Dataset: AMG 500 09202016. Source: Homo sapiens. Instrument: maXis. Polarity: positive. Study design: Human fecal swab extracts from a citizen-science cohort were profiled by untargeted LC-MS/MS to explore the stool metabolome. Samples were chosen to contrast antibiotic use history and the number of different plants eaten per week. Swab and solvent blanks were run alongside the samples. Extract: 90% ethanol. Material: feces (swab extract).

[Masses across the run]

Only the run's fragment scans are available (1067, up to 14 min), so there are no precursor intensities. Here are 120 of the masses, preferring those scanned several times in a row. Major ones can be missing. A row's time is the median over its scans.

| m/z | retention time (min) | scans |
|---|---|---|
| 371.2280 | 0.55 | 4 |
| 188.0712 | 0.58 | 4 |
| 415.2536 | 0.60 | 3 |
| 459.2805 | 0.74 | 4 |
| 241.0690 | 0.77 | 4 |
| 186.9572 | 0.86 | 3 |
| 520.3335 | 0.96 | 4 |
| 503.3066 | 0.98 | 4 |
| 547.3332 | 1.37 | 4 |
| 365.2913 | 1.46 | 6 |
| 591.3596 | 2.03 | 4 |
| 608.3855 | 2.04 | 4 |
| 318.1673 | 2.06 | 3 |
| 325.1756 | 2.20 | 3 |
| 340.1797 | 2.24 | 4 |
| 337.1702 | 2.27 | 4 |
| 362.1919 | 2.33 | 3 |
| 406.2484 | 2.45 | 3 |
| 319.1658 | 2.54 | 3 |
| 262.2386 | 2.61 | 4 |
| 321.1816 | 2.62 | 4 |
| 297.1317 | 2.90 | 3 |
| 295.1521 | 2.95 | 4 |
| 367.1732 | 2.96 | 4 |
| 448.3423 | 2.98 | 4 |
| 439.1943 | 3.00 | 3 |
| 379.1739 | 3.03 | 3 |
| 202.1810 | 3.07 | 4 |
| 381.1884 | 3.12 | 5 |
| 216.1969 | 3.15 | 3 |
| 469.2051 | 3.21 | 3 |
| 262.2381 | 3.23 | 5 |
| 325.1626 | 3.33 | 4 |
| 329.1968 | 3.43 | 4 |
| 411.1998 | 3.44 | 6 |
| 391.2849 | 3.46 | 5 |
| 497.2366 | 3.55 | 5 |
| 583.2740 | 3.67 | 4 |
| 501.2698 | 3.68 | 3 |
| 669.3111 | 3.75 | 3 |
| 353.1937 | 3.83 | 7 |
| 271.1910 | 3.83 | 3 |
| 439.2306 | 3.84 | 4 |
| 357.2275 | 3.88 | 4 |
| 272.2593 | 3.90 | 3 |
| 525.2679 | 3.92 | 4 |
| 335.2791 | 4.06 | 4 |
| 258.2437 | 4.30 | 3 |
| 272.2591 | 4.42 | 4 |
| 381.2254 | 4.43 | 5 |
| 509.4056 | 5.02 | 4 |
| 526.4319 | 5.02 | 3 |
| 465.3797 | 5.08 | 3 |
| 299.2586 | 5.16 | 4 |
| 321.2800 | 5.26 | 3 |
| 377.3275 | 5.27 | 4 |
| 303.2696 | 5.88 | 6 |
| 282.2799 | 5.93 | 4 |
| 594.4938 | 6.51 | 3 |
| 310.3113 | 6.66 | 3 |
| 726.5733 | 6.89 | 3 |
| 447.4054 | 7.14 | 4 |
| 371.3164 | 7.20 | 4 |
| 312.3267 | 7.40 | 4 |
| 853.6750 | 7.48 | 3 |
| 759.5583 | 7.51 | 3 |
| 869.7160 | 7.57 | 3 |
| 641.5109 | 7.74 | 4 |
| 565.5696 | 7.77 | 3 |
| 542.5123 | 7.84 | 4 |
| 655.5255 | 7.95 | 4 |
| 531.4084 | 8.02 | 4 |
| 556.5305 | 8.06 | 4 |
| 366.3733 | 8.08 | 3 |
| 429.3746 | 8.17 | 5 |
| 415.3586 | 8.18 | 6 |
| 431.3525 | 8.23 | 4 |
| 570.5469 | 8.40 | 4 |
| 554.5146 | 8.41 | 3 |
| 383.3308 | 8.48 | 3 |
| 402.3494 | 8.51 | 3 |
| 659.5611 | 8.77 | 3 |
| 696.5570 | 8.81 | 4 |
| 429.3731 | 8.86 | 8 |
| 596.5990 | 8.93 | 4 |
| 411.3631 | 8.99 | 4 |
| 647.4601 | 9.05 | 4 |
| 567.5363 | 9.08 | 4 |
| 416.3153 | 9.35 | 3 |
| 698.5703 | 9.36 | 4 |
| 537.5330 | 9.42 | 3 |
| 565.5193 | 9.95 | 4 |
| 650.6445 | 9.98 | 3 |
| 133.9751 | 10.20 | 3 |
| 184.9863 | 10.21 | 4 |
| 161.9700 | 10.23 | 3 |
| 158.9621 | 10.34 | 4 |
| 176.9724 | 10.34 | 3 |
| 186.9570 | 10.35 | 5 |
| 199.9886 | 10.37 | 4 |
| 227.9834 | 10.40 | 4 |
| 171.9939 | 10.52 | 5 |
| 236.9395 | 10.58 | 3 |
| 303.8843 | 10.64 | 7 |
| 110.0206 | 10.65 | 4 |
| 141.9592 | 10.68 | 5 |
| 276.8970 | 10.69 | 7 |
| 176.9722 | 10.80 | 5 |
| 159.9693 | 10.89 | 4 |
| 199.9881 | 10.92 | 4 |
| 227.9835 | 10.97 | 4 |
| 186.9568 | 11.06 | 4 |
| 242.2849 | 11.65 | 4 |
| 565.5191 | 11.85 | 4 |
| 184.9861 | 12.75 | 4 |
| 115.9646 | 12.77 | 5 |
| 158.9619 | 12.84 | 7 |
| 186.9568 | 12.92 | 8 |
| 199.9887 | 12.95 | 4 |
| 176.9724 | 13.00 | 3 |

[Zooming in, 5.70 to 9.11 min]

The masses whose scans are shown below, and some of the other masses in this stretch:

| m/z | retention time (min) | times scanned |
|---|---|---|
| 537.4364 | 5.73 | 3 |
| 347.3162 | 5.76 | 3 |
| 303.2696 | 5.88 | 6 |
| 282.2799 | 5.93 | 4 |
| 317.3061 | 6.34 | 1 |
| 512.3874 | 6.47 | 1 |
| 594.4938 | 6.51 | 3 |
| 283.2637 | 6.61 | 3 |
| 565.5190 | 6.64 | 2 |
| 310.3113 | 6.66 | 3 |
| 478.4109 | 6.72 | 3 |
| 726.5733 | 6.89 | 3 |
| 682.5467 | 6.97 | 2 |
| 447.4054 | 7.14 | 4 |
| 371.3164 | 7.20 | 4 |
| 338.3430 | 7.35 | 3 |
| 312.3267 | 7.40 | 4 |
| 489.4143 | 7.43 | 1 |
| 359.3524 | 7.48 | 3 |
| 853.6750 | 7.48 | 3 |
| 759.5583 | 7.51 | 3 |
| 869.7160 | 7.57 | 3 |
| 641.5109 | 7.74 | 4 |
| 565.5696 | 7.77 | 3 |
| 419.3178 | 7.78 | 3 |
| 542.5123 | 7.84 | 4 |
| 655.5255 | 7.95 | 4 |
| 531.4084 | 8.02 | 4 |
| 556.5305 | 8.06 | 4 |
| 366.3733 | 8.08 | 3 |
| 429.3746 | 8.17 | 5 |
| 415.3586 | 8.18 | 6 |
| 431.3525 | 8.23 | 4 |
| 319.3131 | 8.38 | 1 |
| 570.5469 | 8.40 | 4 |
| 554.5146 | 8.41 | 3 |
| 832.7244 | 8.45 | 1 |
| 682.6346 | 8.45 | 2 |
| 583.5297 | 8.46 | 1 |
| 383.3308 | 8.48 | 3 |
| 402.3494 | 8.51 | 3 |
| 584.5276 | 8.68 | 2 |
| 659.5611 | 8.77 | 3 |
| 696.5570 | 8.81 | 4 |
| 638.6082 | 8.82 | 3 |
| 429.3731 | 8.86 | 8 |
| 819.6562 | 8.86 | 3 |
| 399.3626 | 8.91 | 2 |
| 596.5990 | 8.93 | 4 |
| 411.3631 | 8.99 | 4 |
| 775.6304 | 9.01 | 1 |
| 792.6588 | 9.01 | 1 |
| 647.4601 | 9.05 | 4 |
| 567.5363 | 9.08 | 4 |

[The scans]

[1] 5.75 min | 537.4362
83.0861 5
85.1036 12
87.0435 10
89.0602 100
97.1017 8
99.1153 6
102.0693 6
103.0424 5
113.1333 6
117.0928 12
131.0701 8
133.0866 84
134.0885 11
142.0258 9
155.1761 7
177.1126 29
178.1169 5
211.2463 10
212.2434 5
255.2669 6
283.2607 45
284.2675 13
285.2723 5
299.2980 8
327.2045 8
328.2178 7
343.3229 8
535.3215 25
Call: Low-mass fragments fit 133.0866 C6H13O3+, 113.1333 C8H17+, 97.1017 C7H13+, 89.0602 C4H9O2+, 87.0435 C4H7O2+, 83.0861 C6H11+. No confident formula. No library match.

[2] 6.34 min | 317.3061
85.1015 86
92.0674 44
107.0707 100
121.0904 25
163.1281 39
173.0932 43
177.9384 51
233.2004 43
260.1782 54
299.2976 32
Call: Ion formula probably C19H41O3+.

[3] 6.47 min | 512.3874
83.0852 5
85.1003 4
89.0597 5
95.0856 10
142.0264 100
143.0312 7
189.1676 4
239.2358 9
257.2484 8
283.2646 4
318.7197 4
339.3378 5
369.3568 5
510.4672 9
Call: Ion formula probably C29H55NO4P+. This scan alone may not settle the call. (p = 0.74).
Fragment ions:
- 95.0856 C7H11+
- 83.0852 C6H11+

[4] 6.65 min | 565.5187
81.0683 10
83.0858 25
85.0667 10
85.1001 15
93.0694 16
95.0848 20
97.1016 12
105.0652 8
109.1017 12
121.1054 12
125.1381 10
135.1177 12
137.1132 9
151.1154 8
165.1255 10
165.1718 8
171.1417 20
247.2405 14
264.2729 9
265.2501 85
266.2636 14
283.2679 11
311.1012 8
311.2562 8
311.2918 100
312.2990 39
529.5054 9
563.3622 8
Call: Composition C36H69O4+; not identified further. This scan alone may not settle the call.

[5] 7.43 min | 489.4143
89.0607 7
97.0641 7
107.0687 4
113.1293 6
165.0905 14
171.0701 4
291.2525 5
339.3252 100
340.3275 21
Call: Ion C28H57O6+, likely [M+H]+ of C28H56O6; structure open. (p = 0.90).
Fragment ions:
- 339.3252 C22H43O2+
- 291.2525 C16H35O4+
- 165.0905 C10H13O2+
- 97.0641 C6H9O+
Possible structures for C28H56O6 [M+H]+ (probability):
- 0.14 CCCCCCCCCCCCCCCCCCCC(=O)OCCOCCOCCOCCO (in silico)
- 0.03 CCCCCCCCC=CCCCCCCCCOCCOCCOCCOCCOCCO
- 0.83 none of these

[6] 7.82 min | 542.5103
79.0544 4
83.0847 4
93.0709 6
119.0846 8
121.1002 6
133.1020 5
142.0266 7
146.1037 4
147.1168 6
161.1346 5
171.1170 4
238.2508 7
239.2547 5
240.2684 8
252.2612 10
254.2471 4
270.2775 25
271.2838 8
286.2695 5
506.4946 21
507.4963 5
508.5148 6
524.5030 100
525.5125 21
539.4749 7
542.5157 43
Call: Ion C33H68NO4+, likely [M+H]+ of C33H67NO4; structure open. (p = 0.90). Class: Sphingolipids. This scan alone may not settle the call.
Fragment ions:
- 542.5157 C33H68NO4+ precursor
- 524.5030 C33H66NO3+
- 506.4946 C33H64NO2+
- 254.2471 C16H32NO+
- 240.2684 C16H34N+
- 171.1170 C13H15+
- 147.1168 C11H15+
- 133.1020 C10H13+
- 93.0709 C7H9+
- 83.0847 C6H11+
- 79.0544 C6H7+

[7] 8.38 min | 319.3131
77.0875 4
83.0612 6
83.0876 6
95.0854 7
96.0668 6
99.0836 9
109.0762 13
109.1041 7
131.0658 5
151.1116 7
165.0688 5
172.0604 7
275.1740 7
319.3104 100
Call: Ion formula probably C21H39N2+. This scan alone may not settle the call.

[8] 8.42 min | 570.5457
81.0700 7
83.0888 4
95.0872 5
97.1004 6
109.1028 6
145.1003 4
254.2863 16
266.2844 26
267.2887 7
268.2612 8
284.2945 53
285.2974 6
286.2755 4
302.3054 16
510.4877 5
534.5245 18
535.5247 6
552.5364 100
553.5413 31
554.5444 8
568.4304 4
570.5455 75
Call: A weak lead: Cer 35:0;O3, C35H71NO4, [M+H]+. (p = 0.52).
Fragment ions:
- 570.5455 C35H72NO4+ precursor
- 552.5364 C35H70NO3+
- 534.5245 C35H68NO2+
- 510.4877 C32H64NO3+
- 302.3054 C18H40NO2+
- 286.2755 C17H36NO2+
- 284.2945 C18H38NO+
- 266.2844 C18H36N+
- 254.2863 C17H36N+
- 97.1004 C7H13+
- 81.0700 C6H9+

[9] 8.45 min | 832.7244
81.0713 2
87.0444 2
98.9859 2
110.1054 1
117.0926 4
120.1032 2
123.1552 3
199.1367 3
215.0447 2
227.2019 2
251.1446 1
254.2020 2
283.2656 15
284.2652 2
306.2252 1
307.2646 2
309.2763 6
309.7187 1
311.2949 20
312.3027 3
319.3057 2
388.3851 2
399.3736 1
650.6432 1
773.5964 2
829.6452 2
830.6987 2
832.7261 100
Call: Low-mass fragments fit 120.1032 C5H14NO2+, 87.0444 C4H7O2+. No confident formula. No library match.

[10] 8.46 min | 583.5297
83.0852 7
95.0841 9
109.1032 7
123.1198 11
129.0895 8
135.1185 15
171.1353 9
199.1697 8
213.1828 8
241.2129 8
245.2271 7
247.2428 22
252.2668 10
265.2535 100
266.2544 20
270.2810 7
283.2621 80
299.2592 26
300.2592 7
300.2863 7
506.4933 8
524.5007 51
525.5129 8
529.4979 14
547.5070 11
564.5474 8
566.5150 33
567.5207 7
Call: Ion formula probably C36H71O5+. This scan alone may not settle the call. (p = 0.85).
Fragment ions:
- 547.5070 C36H67O3+
- 529.4979 C36H65O2+
- 299.2592 C18H35O3+
- 283.2621 C18H35O2+
- 265.2535 C18H33O+
- 247.2428 C18H31+
- 245.2271 C18H29+
- 199.1697 C12H23O2+
- 83.0852 C6H11+
Possible structures for C36H70O5 [M+H]+ (probability):
- 0.05 12-(12-hydroxyoctadecanoyloxy)octadecanoic acid, CCCCCCC(O)CCCCCCCCCCC(=O)OC(CCCCCC)CCCCCCCCCCC(=O)O
- 0.03 2-(2-hexadecanoyloxyethoxy)ethyl hexadecanoate, CCCCCCCCCCCCCCCC(=O)OCCOCCOC(=O)CCCCCCCCCCCCCCC
- 0.03 2-(12-hydroxyoctadecanoyloxy)octadecanoic acid, CCCCCCCCCCCCCCCCC(OC(=O)CCCCCCCCCCC(O)CCCCCC)C(=O)O
- 0.03 12-(7-hydroxyoctadecanoyloxy)octadecanoic acid, CCCCCCCCCCCC(O)CCCCCC(=O)OC(CCCCCC)CCCCCCCCCCC(=O)O
- 0.86 none of these

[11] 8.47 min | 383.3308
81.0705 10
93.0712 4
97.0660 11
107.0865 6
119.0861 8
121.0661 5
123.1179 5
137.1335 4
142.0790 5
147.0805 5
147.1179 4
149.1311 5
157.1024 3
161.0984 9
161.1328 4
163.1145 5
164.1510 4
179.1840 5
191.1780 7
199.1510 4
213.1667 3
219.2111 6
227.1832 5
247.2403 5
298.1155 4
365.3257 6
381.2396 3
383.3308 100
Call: Composition C27H43O+; not identified further.

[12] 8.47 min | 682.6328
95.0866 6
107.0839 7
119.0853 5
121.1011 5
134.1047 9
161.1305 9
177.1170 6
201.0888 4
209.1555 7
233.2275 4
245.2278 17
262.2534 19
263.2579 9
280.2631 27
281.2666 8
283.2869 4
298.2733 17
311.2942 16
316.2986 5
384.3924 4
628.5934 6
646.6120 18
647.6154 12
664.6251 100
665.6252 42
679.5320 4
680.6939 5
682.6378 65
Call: Ion C42H84NO5+, likely [M+H]+ of C42H83NO5; structure open. (p = 0.94).
Fragment ions:
- 682.6378 C42H84NO5+ precursor
- 664.6251 C42H82NO4+
- 646.6120 C42H80NO3+
- 628.5934 C38H78NO5+
- 311.2942 C20H39O2+
- 298.2733 C18H36NO2+
- 280.2631 C18H34NO+
- 262.2534 C18H32N+
- 245.2278 C18H29+
- 233.2275 C17H29+
- 209.1555 C13H21O2+
- 121.1011 C9H13+
- 119.0853 C9H11+
- 95.0866 C7H11+

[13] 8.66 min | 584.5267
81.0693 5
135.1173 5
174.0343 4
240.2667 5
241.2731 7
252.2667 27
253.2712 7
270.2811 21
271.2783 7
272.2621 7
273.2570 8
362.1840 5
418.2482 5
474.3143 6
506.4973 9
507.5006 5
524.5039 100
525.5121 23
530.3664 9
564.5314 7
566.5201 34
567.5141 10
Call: Ion formula probably C35H70NO5+. This scan alone may not settle the call. (p = 0.80).
Fragment ions:
- 524.5039 C33H66NO3+
- 506.4973 C33H64NO2+
- 273.2570 C20H33+
- 270.2811 C17H36NO+
- 135.1173 C10H15+
- 81.0693 C6H9+

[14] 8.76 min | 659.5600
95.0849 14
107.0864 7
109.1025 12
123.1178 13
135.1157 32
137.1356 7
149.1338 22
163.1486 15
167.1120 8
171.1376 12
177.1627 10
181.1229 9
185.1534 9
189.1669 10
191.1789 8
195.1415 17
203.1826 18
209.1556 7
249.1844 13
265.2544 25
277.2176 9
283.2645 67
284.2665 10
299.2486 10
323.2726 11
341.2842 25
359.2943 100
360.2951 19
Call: Ion C42H75O5+, likely [M+H]+ of C42H74O5; structure open. (p = 0.85).
Fragment ions:
- 359.2943 C24H39O2+
- 341.2842 C24H37O+
- 323.2726 C24H35+
- 283.2645 C18H35O2+
- 277.2176 C18H29O2+
- 265.2544 C18H33O+
- 249.1844 C16H25O2+
- 209.1556 C13H21O2+
- 191.1789 C14H23+
- 185.1534 C11H21O2+
- 181.1229 C11H17O2+
- 171.1376 C10H19O2+
- 163.1486 C12H19+
- 149.1338 C11H17+
- 123.1178 C9H15+
- 109.1025 C8H13+
- 107.0864 C8H11+
- 95.0849 C7H11+

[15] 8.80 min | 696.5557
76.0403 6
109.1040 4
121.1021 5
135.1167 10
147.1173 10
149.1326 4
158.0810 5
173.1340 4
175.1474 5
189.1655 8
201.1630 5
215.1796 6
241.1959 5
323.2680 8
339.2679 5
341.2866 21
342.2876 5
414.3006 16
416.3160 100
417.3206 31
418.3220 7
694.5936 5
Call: Likely CCCCCC=CCC=CCCCCCCCC(=O)OC1CCC2(C)C(CCC3C2CCC2(C)C(C(C)CCC(=O)NCC(=O)O)CCC32)C1 or a close isomer (C44H73NO5, [M+H]+). (p = 0.72).
Fragment ions:
- 416.3160 C26H42NO3+
- 414.3006 C26H40NO3+
- 341.2866 C24H37O+
- 339.2679 C24H35O+
- 241.1959 C18H25+
- 215.1796 C16H23+
- 201.1630 C15H21+
- 189.1655 C14H21+
- 173.1340 C13H17+
- 158.0810 C7H12NO3+
- 149.1326 C11H17+
- 147.1173 C11H15+
- 135.1167 C10H15+
- 121.1021 C9H13+
- 76.0403 C2H6NO2+

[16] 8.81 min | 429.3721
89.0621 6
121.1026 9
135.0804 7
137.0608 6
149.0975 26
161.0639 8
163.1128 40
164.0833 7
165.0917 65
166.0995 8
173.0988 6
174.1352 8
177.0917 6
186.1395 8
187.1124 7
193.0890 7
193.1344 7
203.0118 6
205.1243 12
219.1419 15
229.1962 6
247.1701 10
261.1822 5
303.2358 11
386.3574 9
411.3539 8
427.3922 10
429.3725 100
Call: Ion formula probably C29H49O2+. (p = 0.55).
Fragment ions:
- 429.3725 C29H49O2+ precursor
- 386.3574 C27H46O+•
- 247.1701 C16H23O2+
- 229.1962 C17H25+
- 187.1124 C13H15O+
- 177.0917 C11H13O2+
- 166.0995 C10H14O2+•
- 165.0917 C10H13O2+
- 164.0833 C10H12O2+•
- 163.1128 C11H15O+
- 149.0975 C10H13O+
- 137.0608 C8H9O2+
- 135.0804 C9H11O+

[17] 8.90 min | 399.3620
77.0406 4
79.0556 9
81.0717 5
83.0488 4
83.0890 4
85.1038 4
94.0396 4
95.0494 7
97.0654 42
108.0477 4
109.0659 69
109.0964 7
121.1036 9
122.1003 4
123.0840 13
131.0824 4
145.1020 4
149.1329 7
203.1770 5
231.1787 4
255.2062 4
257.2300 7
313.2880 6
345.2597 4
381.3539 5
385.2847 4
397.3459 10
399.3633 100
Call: Tentatively campest-4-en-3-one, CC(C)C(C)CCC(C)C1CCC2C3CCC4=CC(=O)CCC4(C)C3CCC12C (C28H46O, [M+H]+). (p = 0.64). Class: Steroids and steroid derivatives.
Fragment ions:
- 399.3633 C28H47O+ precursor
- 381.3539 C28H45+
- 313.2880 C23H37+
- 149.1329 C11H17+
- 145.1020 C11H13+
- 109.0659 C7H9O+
- 97.0654 C6H9O+
- 95.0494 C6H7O+
- 83.0488 C5H7O+
Possible structures for C28H46O [M+H]+ (probability):
- 0.64 campest-4-en-3-one, CC(C)C(C)CCC(C)C1CCC2C3CCC4=CC(=O)CCC4(C)C3CCC12C
- 0.03 CCC(C)CCCC(C)C1CCC2C3CCC4=CC(=O)CCC4(C)C3CCC12C
- 0.33 none of these

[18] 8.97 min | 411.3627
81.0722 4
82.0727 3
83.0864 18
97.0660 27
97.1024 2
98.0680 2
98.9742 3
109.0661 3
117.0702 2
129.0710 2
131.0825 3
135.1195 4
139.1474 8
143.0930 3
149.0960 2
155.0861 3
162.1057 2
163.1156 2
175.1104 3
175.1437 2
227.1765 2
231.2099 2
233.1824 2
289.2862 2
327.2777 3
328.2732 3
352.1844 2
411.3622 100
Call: Ion formula probably C29H47O+. (p = 0.59). Class: Steroids and steroid derivatives.
Fragment ions:
- 411.3622 C29H47O+ precursor
- 231.2099 C17H27+
- 155.0861 C12H11+
- 149.0960 C10H13O+
- 139.1474 C10H19+
- 129.0710 C10H9+
- 117.0702 C9H9+
- 109.0661 C7H9O+
- 97.1024 C7H13+
- 97.0660 C6H9O+
- 83.0864 C6H11+
Possible structures for C29H46O [M+H]+ (probability):
- 0.19 Stigmasta-4,22-dien-3-one, CCC(C=CC(C)C1CCC2C3CCC4=CC(=O)CCC4(C)C3CCC12C)C(C)C
- 0.05 C=C(CCC(C)C1CCC2C3CCC4=CC(=O)CCC4(C)C3CCC12C)C(C)(C)C
- 0.04 CCC(=CCC(C)C)C(C)C1CCC2C3CCC4=CC(=O)CCC4(C)C3CCC12C
- 0.04 Stigmasta-4,25-dien-3-one, C=C(C)C(CC)CCC(C)C1CCC2C3CCC4=CC(=O)CCC4(C)C3CCC12C
- 0.03 C=C(C)C(C)(C)CCC(C)C1CCC2C3CCC4=CC(=O)CCC4(C)C3CCC12C
- 0.65 none of these

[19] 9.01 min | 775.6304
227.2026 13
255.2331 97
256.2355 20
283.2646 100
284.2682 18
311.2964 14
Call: Ion formula probably C44H87O10+. This ion alone may not settle the call. (p = 0.87).
Fragment ions:
- 311.2964 C20H39O2+
- 283.2646 C18H35O2+
- 255.2331 C16H31O2+
- 227.2026 C14H27O2+

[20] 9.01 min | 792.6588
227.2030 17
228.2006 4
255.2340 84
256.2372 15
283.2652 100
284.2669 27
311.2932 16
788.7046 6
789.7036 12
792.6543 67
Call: [M+NH4]+ of C44H86O10; a weak lead is CCCCCCCCCCCCCCCCCC(=O)OCCOCCOCCOCCOCCOCCOCCOC(=O)CCCCCCCCCCC or something close to it. (p = 0.54). Class: Glycerolipids.
Fragment ions:
- 792.6543 C44H90NO10+ precursor
- 283.2652 C18H35O2+
- 255.2340 C16H31O2+

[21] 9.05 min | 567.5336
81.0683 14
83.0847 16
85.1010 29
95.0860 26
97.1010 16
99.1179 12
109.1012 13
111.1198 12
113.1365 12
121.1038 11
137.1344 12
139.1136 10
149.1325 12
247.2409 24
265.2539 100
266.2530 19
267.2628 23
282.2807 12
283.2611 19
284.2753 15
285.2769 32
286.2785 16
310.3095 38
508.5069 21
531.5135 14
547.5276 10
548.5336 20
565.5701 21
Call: Ion formula probably C36H71O4+.

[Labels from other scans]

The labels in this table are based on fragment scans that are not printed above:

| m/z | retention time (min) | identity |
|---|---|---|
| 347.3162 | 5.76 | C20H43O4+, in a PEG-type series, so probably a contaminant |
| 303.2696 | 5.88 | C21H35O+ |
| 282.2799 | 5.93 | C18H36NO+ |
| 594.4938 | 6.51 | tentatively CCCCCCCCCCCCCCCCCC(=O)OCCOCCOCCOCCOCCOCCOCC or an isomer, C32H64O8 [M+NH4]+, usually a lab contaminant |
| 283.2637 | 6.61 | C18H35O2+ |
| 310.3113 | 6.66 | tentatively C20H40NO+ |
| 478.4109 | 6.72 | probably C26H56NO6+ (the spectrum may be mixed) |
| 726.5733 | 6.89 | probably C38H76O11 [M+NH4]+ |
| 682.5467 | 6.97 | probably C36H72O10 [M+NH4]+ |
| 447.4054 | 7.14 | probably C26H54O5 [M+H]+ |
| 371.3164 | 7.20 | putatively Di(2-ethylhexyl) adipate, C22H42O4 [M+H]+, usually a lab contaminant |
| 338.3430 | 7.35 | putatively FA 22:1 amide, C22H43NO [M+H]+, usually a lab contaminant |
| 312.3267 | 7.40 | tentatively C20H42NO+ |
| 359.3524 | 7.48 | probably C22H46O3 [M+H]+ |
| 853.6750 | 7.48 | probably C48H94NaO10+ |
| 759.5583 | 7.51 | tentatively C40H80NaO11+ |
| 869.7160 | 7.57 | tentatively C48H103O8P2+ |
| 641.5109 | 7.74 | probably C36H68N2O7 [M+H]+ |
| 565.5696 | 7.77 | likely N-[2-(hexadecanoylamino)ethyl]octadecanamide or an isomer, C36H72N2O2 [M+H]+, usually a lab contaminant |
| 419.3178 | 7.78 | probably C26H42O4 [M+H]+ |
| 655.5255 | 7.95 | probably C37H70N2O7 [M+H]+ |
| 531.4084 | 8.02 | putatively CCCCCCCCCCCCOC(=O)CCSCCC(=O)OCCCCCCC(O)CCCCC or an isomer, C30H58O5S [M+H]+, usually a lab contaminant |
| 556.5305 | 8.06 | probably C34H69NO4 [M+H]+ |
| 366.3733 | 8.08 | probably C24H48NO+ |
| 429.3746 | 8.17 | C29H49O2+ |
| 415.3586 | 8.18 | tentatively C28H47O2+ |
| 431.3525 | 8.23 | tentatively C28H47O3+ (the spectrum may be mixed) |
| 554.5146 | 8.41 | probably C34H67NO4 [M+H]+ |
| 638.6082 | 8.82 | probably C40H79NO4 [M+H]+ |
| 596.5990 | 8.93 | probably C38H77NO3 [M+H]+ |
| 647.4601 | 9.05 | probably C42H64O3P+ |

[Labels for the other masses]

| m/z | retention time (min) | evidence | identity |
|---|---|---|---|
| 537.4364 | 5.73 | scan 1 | no label |
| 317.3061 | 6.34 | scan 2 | tentatively C19H41O3+ |
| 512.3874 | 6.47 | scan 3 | tentatively C29H55NO4P+ |
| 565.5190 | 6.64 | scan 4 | probably C36H69O4+ |
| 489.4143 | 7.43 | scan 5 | probably C28H56O6 [M+H]+ |
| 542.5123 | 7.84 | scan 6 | probably C33H67NO4 [M+H]+ |
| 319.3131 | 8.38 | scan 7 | tentatively C21H39N2+ |
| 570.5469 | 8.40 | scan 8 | tentatively Cer 35:0;O3, C35H71NO4 [M+H]+ |
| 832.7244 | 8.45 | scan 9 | no label |
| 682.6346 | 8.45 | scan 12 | probably C42H83NO5 [M+H]+ |
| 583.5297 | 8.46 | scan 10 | tentatively C36H71O5+ |
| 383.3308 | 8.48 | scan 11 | probably C27H43O+ |
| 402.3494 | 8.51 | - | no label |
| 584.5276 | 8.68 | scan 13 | tentatively C35H70NO5+ |
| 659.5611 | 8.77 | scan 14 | probably C42H74O5 [M+H]+ |
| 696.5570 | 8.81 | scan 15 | likely CCCCCC=CCC=CCCCCCCCC(=O)OC1CCC2(C)C(CCC3C2CCC2(C)C(C(C)CCC(=O)NCC(=O)O)CCC32)C1 or an isomer, C44H73NO5 [M+H]+ |
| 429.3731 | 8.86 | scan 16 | tentatively C29H49O2+ |
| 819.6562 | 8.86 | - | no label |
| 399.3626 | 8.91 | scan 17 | tentatively campest-4-en-3-one, C28H46O [M+H]+ |
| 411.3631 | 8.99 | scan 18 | tentatively C29H47O+ |
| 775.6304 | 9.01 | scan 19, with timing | probably [M+H]+ of the molecule that gives 792.6588 (C44H86O10), usually a lab contaminant |
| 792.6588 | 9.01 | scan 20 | tentatively CCCCCCCCCCCCCCCCCC(=O)OCCOCCOCCOCCOCCOCCOCCOC(=O)CCCCCCCCCCC or an isomer, C44H86O10 [M+NH4]+, usually a lab contaminant |
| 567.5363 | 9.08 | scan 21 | tentatively C36H71O4+ |

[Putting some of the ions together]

- At 9.01 min, 2 masses probably come from one molecule, tentatively CCCCCCCCCCCCCCCCCC(=O)OCCOCCOCCOCCOCCOCCOCCOC(=O)CCCCCCCCCCC or an isomer (C44H86O10), usually a lab contaminant: 792.6588 [M+NH4]+ and 775.6304 [M+H]+.